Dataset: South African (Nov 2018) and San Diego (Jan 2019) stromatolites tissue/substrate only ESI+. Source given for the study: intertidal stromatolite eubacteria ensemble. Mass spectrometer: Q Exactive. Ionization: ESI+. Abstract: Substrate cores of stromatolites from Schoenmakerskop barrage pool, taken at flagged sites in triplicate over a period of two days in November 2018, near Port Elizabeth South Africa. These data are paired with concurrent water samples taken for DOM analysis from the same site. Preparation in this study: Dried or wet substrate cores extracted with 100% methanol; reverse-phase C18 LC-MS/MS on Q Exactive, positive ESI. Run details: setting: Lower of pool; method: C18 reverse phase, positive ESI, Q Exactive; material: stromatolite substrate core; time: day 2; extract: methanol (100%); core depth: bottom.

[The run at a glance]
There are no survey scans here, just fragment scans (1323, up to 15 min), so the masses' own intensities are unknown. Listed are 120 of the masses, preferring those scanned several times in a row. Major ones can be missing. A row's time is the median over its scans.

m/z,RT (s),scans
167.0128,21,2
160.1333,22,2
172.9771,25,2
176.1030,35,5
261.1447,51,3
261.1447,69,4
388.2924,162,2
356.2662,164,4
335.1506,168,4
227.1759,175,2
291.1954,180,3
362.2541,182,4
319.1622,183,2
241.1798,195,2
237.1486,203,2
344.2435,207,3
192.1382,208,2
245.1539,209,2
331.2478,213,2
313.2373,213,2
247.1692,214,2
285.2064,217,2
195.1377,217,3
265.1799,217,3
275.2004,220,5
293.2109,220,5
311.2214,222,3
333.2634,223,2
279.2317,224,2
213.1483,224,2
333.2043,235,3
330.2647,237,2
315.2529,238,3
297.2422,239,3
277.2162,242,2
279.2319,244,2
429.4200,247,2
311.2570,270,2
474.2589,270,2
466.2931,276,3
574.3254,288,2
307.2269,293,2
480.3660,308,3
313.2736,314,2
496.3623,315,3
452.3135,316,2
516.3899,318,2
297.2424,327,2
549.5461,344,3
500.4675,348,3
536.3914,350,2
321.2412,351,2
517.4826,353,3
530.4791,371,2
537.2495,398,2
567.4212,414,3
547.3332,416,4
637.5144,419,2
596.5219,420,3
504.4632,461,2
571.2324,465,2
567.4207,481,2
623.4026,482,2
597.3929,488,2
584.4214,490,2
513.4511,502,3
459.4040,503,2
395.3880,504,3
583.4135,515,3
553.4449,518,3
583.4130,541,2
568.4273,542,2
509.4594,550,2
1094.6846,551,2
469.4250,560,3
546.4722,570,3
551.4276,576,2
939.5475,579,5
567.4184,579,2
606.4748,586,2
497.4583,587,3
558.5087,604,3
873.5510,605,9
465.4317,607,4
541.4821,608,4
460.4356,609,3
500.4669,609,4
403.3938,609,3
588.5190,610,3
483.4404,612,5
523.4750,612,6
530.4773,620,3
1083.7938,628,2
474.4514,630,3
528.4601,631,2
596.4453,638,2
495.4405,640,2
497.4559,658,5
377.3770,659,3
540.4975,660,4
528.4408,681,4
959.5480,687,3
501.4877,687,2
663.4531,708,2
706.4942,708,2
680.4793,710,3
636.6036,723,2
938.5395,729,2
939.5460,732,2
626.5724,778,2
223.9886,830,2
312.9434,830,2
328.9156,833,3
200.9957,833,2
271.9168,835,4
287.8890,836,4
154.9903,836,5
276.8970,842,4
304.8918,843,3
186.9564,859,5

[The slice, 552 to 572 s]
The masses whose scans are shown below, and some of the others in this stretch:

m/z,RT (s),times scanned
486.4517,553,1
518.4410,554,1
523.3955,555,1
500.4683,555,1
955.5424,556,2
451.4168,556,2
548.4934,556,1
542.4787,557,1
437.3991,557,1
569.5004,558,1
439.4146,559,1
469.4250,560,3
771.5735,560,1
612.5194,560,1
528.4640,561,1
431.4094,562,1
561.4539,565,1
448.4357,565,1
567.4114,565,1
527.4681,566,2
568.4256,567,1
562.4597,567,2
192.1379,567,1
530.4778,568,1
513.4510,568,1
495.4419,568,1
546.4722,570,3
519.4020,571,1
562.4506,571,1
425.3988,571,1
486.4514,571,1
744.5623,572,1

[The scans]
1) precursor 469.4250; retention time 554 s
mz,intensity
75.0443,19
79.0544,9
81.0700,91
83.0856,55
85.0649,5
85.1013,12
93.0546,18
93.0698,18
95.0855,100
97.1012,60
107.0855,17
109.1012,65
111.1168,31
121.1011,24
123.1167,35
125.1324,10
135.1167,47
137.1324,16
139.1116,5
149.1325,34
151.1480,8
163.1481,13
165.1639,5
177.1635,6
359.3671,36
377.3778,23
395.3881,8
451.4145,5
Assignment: The ion is C29H57O4+. Likely class: Glycerolipids.
Assigned peaks:
- m/z 451.4145 C29H55O3+ (loss of H2O)
- m/z 395.3881 C26H51O2+ (loss of C3H6O2)
- m/z 377.3778 C26H49O+ (loss of C3H8O3)
- m/z 359.3671 C26H47+
- m/z 177.1635 C13H21+
- m/z 165.1639 C12H21+
- m/z 163.1481 C12H19+
- m/z 151.1480 C11H19+
- m/z 149.1325 C11H17+
- m/z 139.1116 C9H15O+
- m/z 137.1324 C10H17+
- m/z 135.1167 C10H15+
- m/z 125.1324 C9H17+
- m/z 123.1167 C9H15+
- m/z 111.1168 C8H15+
- m/z 109.1012 C8H13+
- m/z 107.0855 C8H11+
- m/z 97.1012 C7H13+
- m/z 95.0855 C7H11+
- m/z 93.0698 C7H9+
- m/z 93.0546 C3H9O3+
- m/z 85.1013 C6H13+
- m/z 85.0649 C5H9O+
- m/z 83.0856 C6H11+
- m/z 81.0700 C6H9+
- m/z 79.0544 C6H7+
- m/z 75.0443 C3H7O2+

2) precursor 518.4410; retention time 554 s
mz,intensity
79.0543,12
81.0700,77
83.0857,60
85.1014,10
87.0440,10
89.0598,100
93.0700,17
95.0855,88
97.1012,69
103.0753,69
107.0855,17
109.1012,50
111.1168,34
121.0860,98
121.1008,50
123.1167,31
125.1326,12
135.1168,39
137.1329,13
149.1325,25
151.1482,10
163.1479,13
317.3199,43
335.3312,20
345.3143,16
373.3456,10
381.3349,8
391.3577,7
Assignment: C29H60NO6+; most likely C29H56O6 as [M+NH4]+. No structure assigned. This scan alone may not settle the call.
Assigned peaks:
- m/z 391.3577 C26H47O2+
- m/z 373.3456 C26H45O+
- m/z 163.1479 C12H19+
- m/z 151.1482 C11H19+
- m/z 149.1325 C11H17+
- m/z 137.1329 C10H17+
- m/z 135.1168 C10H15+
- m/z 125.1326 C9H17+
- m/z 123.1167 C9H15+
- m/z 111.1168 C8H15+
- m/z 109.1012 C8H13+
- m/z 107.0855 C8H11+
- m/z 103.0753 C5H11O2+
- m/z 97.1012 C7H13+
- m/z 95.0855 C7H11+
- m/z 93.0700 C7H9+
- m/z 87.0440 C4H7O2+
- m/z 85.1014 C6H13+
- m/z 83.0857 C6H11+
- m/z 81.0700 C6H9+
- m/z 79.0543 C6H7+

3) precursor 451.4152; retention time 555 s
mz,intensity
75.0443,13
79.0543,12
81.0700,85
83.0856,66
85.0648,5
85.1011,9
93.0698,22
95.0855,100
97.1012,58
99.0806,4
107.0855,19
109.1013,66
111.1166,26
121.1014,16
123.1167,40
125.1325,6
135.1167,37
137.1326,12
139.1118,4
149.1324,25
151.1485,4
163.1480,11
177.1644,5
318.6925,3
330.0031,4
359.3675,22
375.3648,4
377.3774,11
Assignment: The ion is C29H55O3+. Likely class: Glycerolipids.
Assigned peaks:
- m/z 377.3774 C26H49O+ (loss of C3H6O2)
- m/z 359.3675 C26H47+ (loss of C3H8O3)
- m/z 177.1644 C13H21+
- m/z 163.1480 C12H19+
- m/z 151.1485 C11H19+
- m/z 149.1324 C11H17+
- m/z 137.1326 C10H17+
- m/z 135.1167 C10H15+
- m/z 125.1325 C9H17+
- m/z 123.1167 C9H15+
- m/z 111.1166 C8H15+
- m/z 109.1013 C8H13+
- m/z 107.0855 C8H11+
- m/z 99.0806 C6H11O+
- m/z 97.1012 C7H13+
- m/z 95.0855 C7H11+
- m/z 93.0698 C7H9+
- m/z 85.1011 C6H13+
- m/z 85.0648 C5H9O+
- m/z 83.0856 C6H11+
- m/z 81.0700 C6H9+
- m/z 79.0543 C6H7+
- m/z 75.0443 C3H7O2+

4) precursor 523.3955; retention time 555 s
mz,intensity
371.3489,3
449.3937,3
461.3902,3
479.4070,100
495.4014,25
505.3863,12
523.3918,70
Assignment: Appears at about the same time as scan 2, and together they fit one molecule, C29H56O6, as [M+NH4]+ there and [M+Na]+ here. From this scan alone: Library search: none. Formula candidates: C26H55N2O8+ 0.56; C29H56NaO6+ 0.10. If right, neutral C26H54N2O8, [M+H]+. If C26H55N2O8+: assigned ions: 505.3863 C26H53N2O7+, 495.4014 C25H55N2O7+, 479.4070 C25H55N2O6+. Neutral losses: H2O to 505.3863, CO to 495.4014, CO2 to 479.4070.

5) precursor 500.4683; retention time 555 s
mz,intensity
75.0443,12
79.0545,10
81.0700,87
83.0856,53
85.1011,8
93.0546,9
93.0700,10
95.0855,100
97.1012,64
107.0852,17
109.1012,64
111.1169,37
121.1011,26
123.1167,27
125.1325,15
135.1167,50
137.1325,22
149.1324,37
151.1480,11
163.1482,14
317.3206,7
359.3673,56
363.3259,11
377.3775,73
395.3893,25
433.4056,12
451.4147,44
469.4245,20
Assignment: C30H62NO4+; most likely C30H58O4 as [M+NH4]+. No structure assigned. Likely class: Glycerolipids.
Assigned peaks:
- m/z 469.4245 C29H57O4+ (loss of CH5N)
- m/z 451.4147 C29H55O3+
- m/z 395.3893 C26H51O2+
- m/z 163.1482 C12H19+
- m/z 151.1480 C11H19+
- m/z 149.1324 C11H17+
- m/z 137.1325 C10H17+
- m/z 135.1167 C10H15+
- m/z 125.1325 C9H17+
- m/z 123.1167 C9H15+
- m/z 111.1169 C8H15+
- m/z 109.1012 C8H13+
- m/z 107.0852 C8H11+
- m/z 97.1012 C7H13+
- m/z 95.0855 C7H11+
- m/z 93.0700 C7H9+
- m/z 93.0546 C3H9O3+
- m/z 85.1011 C6H13+
- m/z 83.0856 C6H11+
- m/z 81.0700 C6H9+
- m/z 79.0545 C6H7+
- m/z 75.0443 C3H7O2+

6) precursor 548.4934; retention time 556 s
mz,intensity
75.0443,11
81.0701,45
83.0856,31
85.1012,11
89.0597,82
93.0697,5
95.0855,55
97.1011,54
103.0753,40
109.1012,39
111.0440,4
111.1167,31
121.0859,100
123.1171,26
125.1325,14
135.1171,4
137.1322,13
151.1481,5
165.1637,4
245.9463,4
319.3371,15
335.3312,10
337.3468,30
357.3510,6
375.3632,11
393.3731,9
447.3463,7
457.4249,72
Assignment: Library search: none. Formula: undetermined. By mass alone: 151.1481 C11H19+, 137.1322 C10H17+, 125.1325 C9H17+, 123.1171 C9H15+, 111.1167 C8H15+, 109.1012 C8H13+, 103.0753 C5H11O2+, 97.1011 C7H13+, 95.0855 C7H11+, 93.0697 C7H9+, 89.0597 C4H9O2+, 85.1012 C6H13+, 83.0856 C6H11+, 81.0701 C6H9+, 75.0443 C3H7O2+.

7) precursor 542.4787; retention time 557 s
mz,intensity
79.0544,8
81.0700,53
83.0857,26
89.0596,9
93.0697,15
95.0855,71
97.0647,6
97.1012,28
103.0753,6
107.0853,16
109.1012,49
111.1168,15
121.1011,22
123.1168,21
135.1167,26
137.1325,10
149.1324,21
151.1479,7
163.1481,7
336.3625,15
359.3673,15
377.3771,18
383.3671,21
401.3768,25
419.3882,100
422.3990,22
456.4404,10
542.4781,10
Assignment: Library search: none. Formula candidates: C32H64NO5+ 0.29. By mass alone: 163.1481 C12H19+, 151.1479 C11H19+, 149.1324 C11H17+, 137.1325 C10H17+, 135.1167 C10H15+, 123.1168 C9H15+, 111.1168 C8H15+, 109.1012 C8H13+, 107.0853 C8H11+, 103.0753 C5H11O2+, 97.1012 C7H13+, 97.0647 C6H9O+, 95.0855 C7H11+, 93.0697 C7H9+, 89.0596 C4H9O2+, 83.0857 C6H11+, 81.0700 C6H9+, 79.0544 C6H7+.

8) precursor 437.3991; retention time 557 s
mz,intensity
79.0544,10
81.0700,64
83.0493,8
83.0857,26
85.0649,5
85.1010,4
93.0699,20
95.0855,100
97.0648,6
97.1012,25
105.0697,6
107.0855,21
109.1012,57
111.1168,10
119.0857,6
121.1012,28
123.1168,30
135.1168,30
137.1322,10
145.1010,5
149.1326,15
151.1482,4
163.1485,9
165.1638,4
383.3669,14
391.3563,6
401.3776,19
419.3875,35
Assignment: The ion is C28H53O3+.
Assigned peaks:
- m/z 419.3875 C28H51O2+ (loss of H2O)
- m/z 401.3776 C28H49O+ (loss of 2 H2O)
- m/z 391.3563 C26H47O2+ (loss of C2H6O)
- m/z 383.3669 C28H47+ (loss of 3 H2O)
- m/z 163.1485 C12H19+
- m/z 151.1482 C11H19+
- m/z 149.1326 C11H17+
- m/z 145.1010 C11H13+
- m/z 137.1322 C10H17+
- m/z 135.1168 C10H15+
- m/z 123.1168 C9H15+
- m/z 119.0857 C9H11+
- m/z 111.1168 C8H15+
- m/z 109.1012 C8H13+
- m/z 107.0855 C8H11+
- m/z 105.0697 C8H9+
- m/z 97.1012 C7H13+
- m/z 97.0648 C6H9O+
- m/z 95.0855 C7H11+
- m/z 93.0699 C7H9+
- m/z 85.0649 C5H9O+
- m/z 83.0857 C6H11+
- m/z 83.0493 C5H7O+
- m/z 81.0700 C6H9+
- m/z 79.0544 C6H7+

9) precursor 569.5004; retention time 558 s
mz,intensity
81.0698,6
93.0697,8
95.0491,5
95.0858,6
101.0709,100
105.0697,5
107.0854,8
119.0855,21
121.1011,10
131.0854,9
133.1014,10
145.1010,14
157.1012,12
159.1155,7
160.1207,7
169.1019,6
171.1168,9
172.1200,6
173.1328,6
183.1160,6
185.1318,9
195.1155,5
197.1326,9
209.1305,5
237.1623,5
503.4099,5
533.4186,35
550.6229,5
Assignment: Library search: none. Formula: undetermined. By mass alone: 173.1328 C13H17+, 171.1168 C13H15+, 157.1012 C12H13+, 145.1010 C11H13+, 133.1014 C10H13+, 131.0854 C10H11+, 119.0855 C9H11+, 107.0854 C8H11+, 105.0697 C8H9+, 101.0709 C4H9N2O+, 95.0858 C7H11+, 95.0491 C6H7O+, 93.0697 C7H9+, 81.0698 C6H9+.

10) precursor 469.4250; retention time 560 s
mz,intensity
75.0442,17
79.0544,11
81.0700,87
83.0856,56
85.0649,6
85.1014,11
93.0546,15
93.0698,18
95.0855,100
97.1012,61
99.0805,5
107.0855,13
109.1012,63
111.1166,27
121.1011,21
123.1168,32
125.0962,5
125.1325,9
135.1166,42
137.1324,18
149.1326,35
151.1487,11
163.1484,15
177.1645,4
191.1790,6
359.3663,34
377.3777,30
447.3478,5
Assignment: [M+H]+ of MG 26:1, C29H56O4.
Assigned peaks:
- m/z 377.3777 C26H49O+ (loss of C3H8O3)
- m/z 359.3663 C26H47+
- m/z 191.1790 C14H23+
- m/z 177.1645 C13H21+
- m/z 163.1484 C12H19+
- m/z 151.1487 C11H19+
- m/z 149.1326 C11H17+
- m/z 137.1324 C10H17+
- m/z 135.1166 C10H15+
- m/z 125.1325 C9H17+
- m/z 125.0962 C8H13O+
- m/z 123.1168 C9H15+
- m/z 111.1166 C8H15+
- m/z 109.1012 C8H13+
- m/z 107.0855 C8H11+
- m/z 99.0805 C6H11O+
- m/z 97.1012 C7H13+
- m/z 95.0855 C7H11+
- m/z 93.0698 C7H9+
- m/z 93.0546 C3H9O3+
- m/z 85.1014 C6H13+
- m/z 85.0649 C5H9O+
- m/z 83.0856 C6H11+
- m/z 81.0700 C6H9+
- m/z 79.0544 C6H7+
- m/z 75.0442 C3H7O2+

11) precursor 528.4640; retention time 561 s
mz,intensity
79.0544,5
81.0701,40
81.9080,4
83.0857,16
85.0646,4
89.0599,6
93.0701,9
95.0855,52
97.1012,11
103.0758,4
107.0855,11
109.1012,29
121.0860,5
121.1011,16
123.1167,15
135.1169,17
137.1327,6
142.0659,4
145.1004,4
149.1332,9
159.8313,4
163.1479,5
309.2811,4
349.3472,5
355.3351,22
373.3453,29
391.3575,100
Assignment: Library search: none. Formula candidates: C31H62NO5+ 0.09. By mass alone: 163.1479 C12H19+, 137.1327 C10H17+, 135.1169 C10H15+, 123.1167 C9H15+, 109.1012 C8H13+, 107.0855 C8H11+, 97.1012 C7H13+, 95.0855 C7H11+, 93.0701 C7H9+, 89.0599 C4H9O2+, 83.0857 C6H11+, 81.0701 C6H9+, 79.0544 C6H7+.

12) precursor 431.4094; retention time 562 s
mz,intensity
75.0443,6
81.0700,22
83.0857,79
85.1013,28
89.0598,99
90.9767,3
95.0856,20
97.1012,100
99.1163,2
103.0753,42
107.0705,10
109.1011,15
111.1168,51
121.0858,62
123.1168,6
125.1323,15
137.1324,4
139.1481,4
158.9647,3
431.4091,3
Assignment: Tentative composition C26H55O4+.
Assigned peaks:
- m/z 431.4091 C26H55O4+ precursor
- m/z 139.1481 C10H19+
- m/z 125.1323 C9H17+
- m/z 123.1168 C9H15+
- m/z 111.1168 C8H15+
- m/z 109.1011 C8H13+
- m/z 107.0705 C4H11O3+
- m/z 103.0753 C5H11O2+
- m/z 97.1012 C7H13+
- m/z 95.0856 C7H11+
- m/z 85.1013 C6H13+
- m/z 83.0857 C6H11+
- m/z 81.0700 C6H9+
- m/z 75.0443 C3H7O2+

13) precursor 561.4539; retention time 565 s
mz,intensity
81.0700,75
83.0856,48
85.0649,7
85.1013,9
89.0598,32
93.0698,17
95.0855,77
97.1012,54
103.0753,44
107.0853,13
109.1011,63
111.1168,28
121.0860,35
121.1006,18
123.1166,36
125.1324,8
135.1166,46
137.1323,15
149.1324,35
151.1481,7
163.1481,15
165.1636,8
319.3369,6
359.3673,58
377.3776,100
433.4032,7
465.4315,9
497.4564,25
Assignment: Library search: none. Formula: undetermined. By mass alone: 165.1636 C12H21+, 163.1481 C12H19+, 151.1481 C11H19+, 149.1324 C11H17+, 137.1323 C10H17+, 135.1166 C10H15+, 125.1324 C9H17+, 123.1166 C9H15+, 111.1168 C8H15+, 109.1011 C8H13+, 107.0853 C8H11+, 103.0753 C5H11O2+, 97.1012 C7H13+, 95.0855 C7H11+, 93.0698 C7H9+, 89.0598 C4H9O2+, 85.1013 C6H13+, 85.0649 C5H9O+, 83.0856 C6H11+, 81.0700 C6H9+.

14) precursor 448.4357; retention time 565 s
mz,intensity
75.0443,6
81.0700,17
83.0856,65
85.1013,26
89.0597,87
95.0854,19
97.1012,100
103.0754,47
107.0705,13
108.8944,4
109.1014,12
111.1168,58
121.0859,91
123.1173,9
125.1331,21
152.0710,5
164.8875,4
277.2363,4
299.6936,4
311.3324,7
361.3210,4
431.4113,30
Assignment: Tentative composition C26H58NO4+.
Assigned peaks:
- m/z 277.2363 C15H33O4+
- m/z 125.1331 C9H17+
- m/z 123.1173 C9H15+
- m/z 111.1168 C8H15+
- m/z 109.1014 C8H13+
- m/z 107.0705 C4H11O3+
- m/z 103.0754 C5H11O2+
- m/z 97.1012 C7H13+
- m/z 95.0854 C7H11+
- m/z 85.1013 C6H13+
- m/z 83.0856 C6H11+
- m/z 81.0700 C6H9+
- m/z 75.0443 C3H7O2+

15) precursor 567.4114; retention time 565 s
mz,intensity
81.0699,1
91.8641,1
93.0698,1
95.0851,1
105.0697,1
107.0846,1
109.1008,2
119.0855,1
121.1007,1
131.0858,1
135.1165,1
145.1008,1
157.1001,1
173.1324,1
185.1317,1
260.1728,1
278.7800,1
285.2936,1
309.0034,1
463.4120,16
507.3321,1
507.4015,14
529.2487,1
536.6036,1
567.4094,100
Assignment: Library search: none. Formula candidates: C30H55N4O6+ 0.10. By mass alone: 109.1008 C8H13+, 105.0697 C8H9+, 95.0851 C7H11+.

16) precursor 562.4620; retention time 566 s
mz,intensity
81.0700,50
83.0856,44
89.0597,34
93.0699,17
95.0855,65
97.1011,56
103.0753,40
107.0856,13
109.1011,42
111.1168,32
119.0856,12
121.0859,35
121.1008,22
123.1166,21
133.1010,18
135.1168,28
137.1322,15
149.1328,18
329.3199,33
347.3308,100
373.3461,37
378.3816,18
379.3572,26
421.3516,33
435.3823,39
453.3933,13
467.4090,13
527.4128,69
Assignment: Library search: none. Formula candidates: C38H60NO2+ 0.70. If C38H60NO2+: peaks explained: 379.3572 C25H47O2+, 373.3461 C26H45O+, 347.3308 C24H43O+, 329.3199 C24H41+, 149.1328 C11H17+, 137.1322 C10H17+, 135.1168 C10H15+, 133.1010 C10H13+, 123.1166 C9H15+, 119.0856 C9H11+, 111.1168 C8H15+, 109.1011 C8H13+, 107.0856 C8H11+, 103.0753 C5H11O2+, 97.1011 C7H13+, 95.0855 C7H11+, 93.0699 C7H9+, 83.0856 C6H11+, 81.0700 C6H9+.

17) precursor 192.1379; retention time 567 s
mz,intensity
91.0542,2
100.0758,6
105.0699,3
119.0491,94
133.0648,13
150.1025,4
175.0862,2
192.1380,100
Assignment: The ion is C12H18NO+. Likely class: Benzene and substituted derivatives.
Assigned peaks:
- m/z 192.1380 C12H18NO+ precursor
- m/z 133.0648 C9H9O+ (loss of C3H9N)
- m/z 119.0491 C8H7O+ (loss of C4H11N)
- m/z 100.0758 C5H10NO+ (loss of C7H8)

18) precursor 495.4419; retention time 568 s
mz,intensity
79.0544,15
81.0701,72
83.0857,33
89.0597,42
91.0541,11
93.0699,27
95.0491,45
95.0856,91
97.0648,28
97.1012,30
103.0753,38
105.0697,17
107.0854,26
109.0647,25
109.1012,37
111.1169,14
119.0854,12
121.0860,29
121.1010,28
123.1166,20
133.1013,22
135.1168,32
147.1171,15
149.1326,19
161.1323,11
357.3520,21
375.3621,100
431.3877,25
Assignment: Tentative composition C31H59O4+.
Assigned peaks:
- m/z 431.3877 C29H51O2+
- m/z 375.3621 C26H47O+
- m/z 161.1323 C12H17+
- m/z 149.1326 C11H17+
- m/z 147.1171 C11H15+
- m/z 135.1168 C10H15+
- m/z 133.1013 C10H13+
- m/z 123.1166 C9H15+
- m/z 119.0854 C9H11+
- m/z 111.1169 C8H15+
- m/z 109.1012 C8H13+
- m/z 109.0647 C7H9O+
- m/z 107.0854 C8H11+
- m/z 105.0697 C8H9+
- m/z 103.0753 C5H11O2+
- m/z 97.1012 C7H13+
- m/z 97.0648 C6H9O+
- m/z 95.0856 C7H11+
- m/z 95.0491 C6H7O+
- m/z 93.0699 C7H9+
- m/z 91.0541 C7H7+
- m/z 83.0857 C6H11+
- m/z 81.0701 C6H9+
- m/z 79.0544 C6H7+

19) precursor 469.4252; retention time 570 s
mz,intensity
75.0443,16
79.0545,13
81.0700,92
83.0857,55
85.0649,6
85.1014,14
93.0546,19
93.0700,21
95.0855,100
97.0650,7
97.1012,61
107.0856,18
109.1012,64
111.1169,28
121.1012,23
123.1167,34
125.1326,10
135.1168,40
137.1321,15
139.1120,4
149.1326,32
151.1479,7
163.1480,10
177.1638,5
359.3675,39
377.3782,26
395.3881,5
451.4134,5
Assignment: [M+H]+ of MG 26:1, C29H56O4.
Assigned peaks:
- m/z 451.4134 C29H55O3+ (loss of H2O)
- m/z 395.3881 C26H51O2+ (loss of C3H6O2)
- m/z 377.3782 C26H49O+ (loss of C3H8O3)
- m/z 359.3675 C26H47+
- m/z 177.1638 C13H21+
- m/z 163.1480 C12H19+
- m/z 151.1479 C11H19+
- m/z 149.1326 C11H17+
- m/z 139.1120 C9H15O+
- m/z 137.1321 C10H17+
- m/z 135.1168 C10H15+
- m/z 125.1326 C9H17+
- m/z 123.1167 C9H15+
- m/z 111.1169 C8H15+
- m/z 109.1012 C8H13+
- m/z 107.0856 C8H11+
- m/z 97.1012 C7H13+
- m/z 97.0650 C6H9O+
- m/z 95.0855 C7H11+
- m/z 93.0700 C7H9+
- m/z 93.0546 C3H9O3+
- m/z 85.1014 C6H13+
- m/z 85.0649 C5H9O+
- m/z 83.0857 C6H11+
- m/z 81.0700 C6H9+
- m/z 79.0545 C6H7+
- m/z 75.0443 C3H7O2+

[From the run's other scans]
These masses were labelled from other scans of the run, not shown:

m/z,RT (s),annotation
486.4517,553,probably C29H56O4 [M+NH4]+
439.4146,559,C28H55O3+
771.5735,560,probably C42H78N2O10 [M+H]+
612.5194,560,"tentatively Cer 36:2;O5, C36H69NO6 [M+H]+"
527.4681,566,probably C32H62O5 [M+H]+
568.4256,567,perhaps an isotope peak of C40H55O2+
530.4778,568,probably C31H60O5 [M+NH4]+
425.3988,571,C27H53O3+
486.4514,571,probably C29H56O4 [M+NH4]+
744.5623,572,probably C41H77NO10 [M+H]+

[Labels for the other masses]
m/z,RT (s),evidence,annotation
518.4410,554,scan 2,probably C29H56O6 [M+NH4]+
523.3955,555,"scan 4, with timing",probably [M+Na]+ of the molecule that gives 518.4410 (C29H56O6)
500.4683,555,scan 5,probably C30H58O4 [M+NH4]+
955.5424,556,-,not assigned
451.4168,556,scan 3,C29H55O3+
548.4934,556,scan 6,not assigned
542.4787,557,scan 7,not assigned
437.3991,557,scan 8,C28H53O3+
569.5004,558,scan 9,not assigned
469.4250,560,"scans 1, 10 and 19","MG 26:1, C29H56O4 [M+H]+"
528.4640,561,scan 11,not assigned
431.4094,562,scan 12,tentatively C26H55O4+
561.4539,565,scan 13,not assigned
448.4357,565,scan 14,tentatively C26H58NO4+
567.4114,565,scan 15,not assigned
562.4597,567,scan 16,not assigned
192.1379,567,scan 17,C12H18NO+
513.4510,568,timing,probably [M+H]+ of the molecule that gives 530.4778 (C31H60O5)
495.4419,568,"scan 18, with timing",probably [M+H-H2O]+ of the molecule that gives 530.4778 (C31H60O5)
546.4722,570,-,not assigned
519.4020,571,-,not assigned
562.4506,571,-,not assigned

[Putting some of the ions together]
- At 554 s, 2 masses probably come from one molecule, C29H56O6: 518.4410 [M+NH4]+ and 523.3955 [M+Na]+.
- At 568 s, 3 masses probably come from one molecule, C31H60O5: 530.4778 [M+NH4]+, 513.4510 [M+H]+ and 495.4419 [M+H-H2O]+.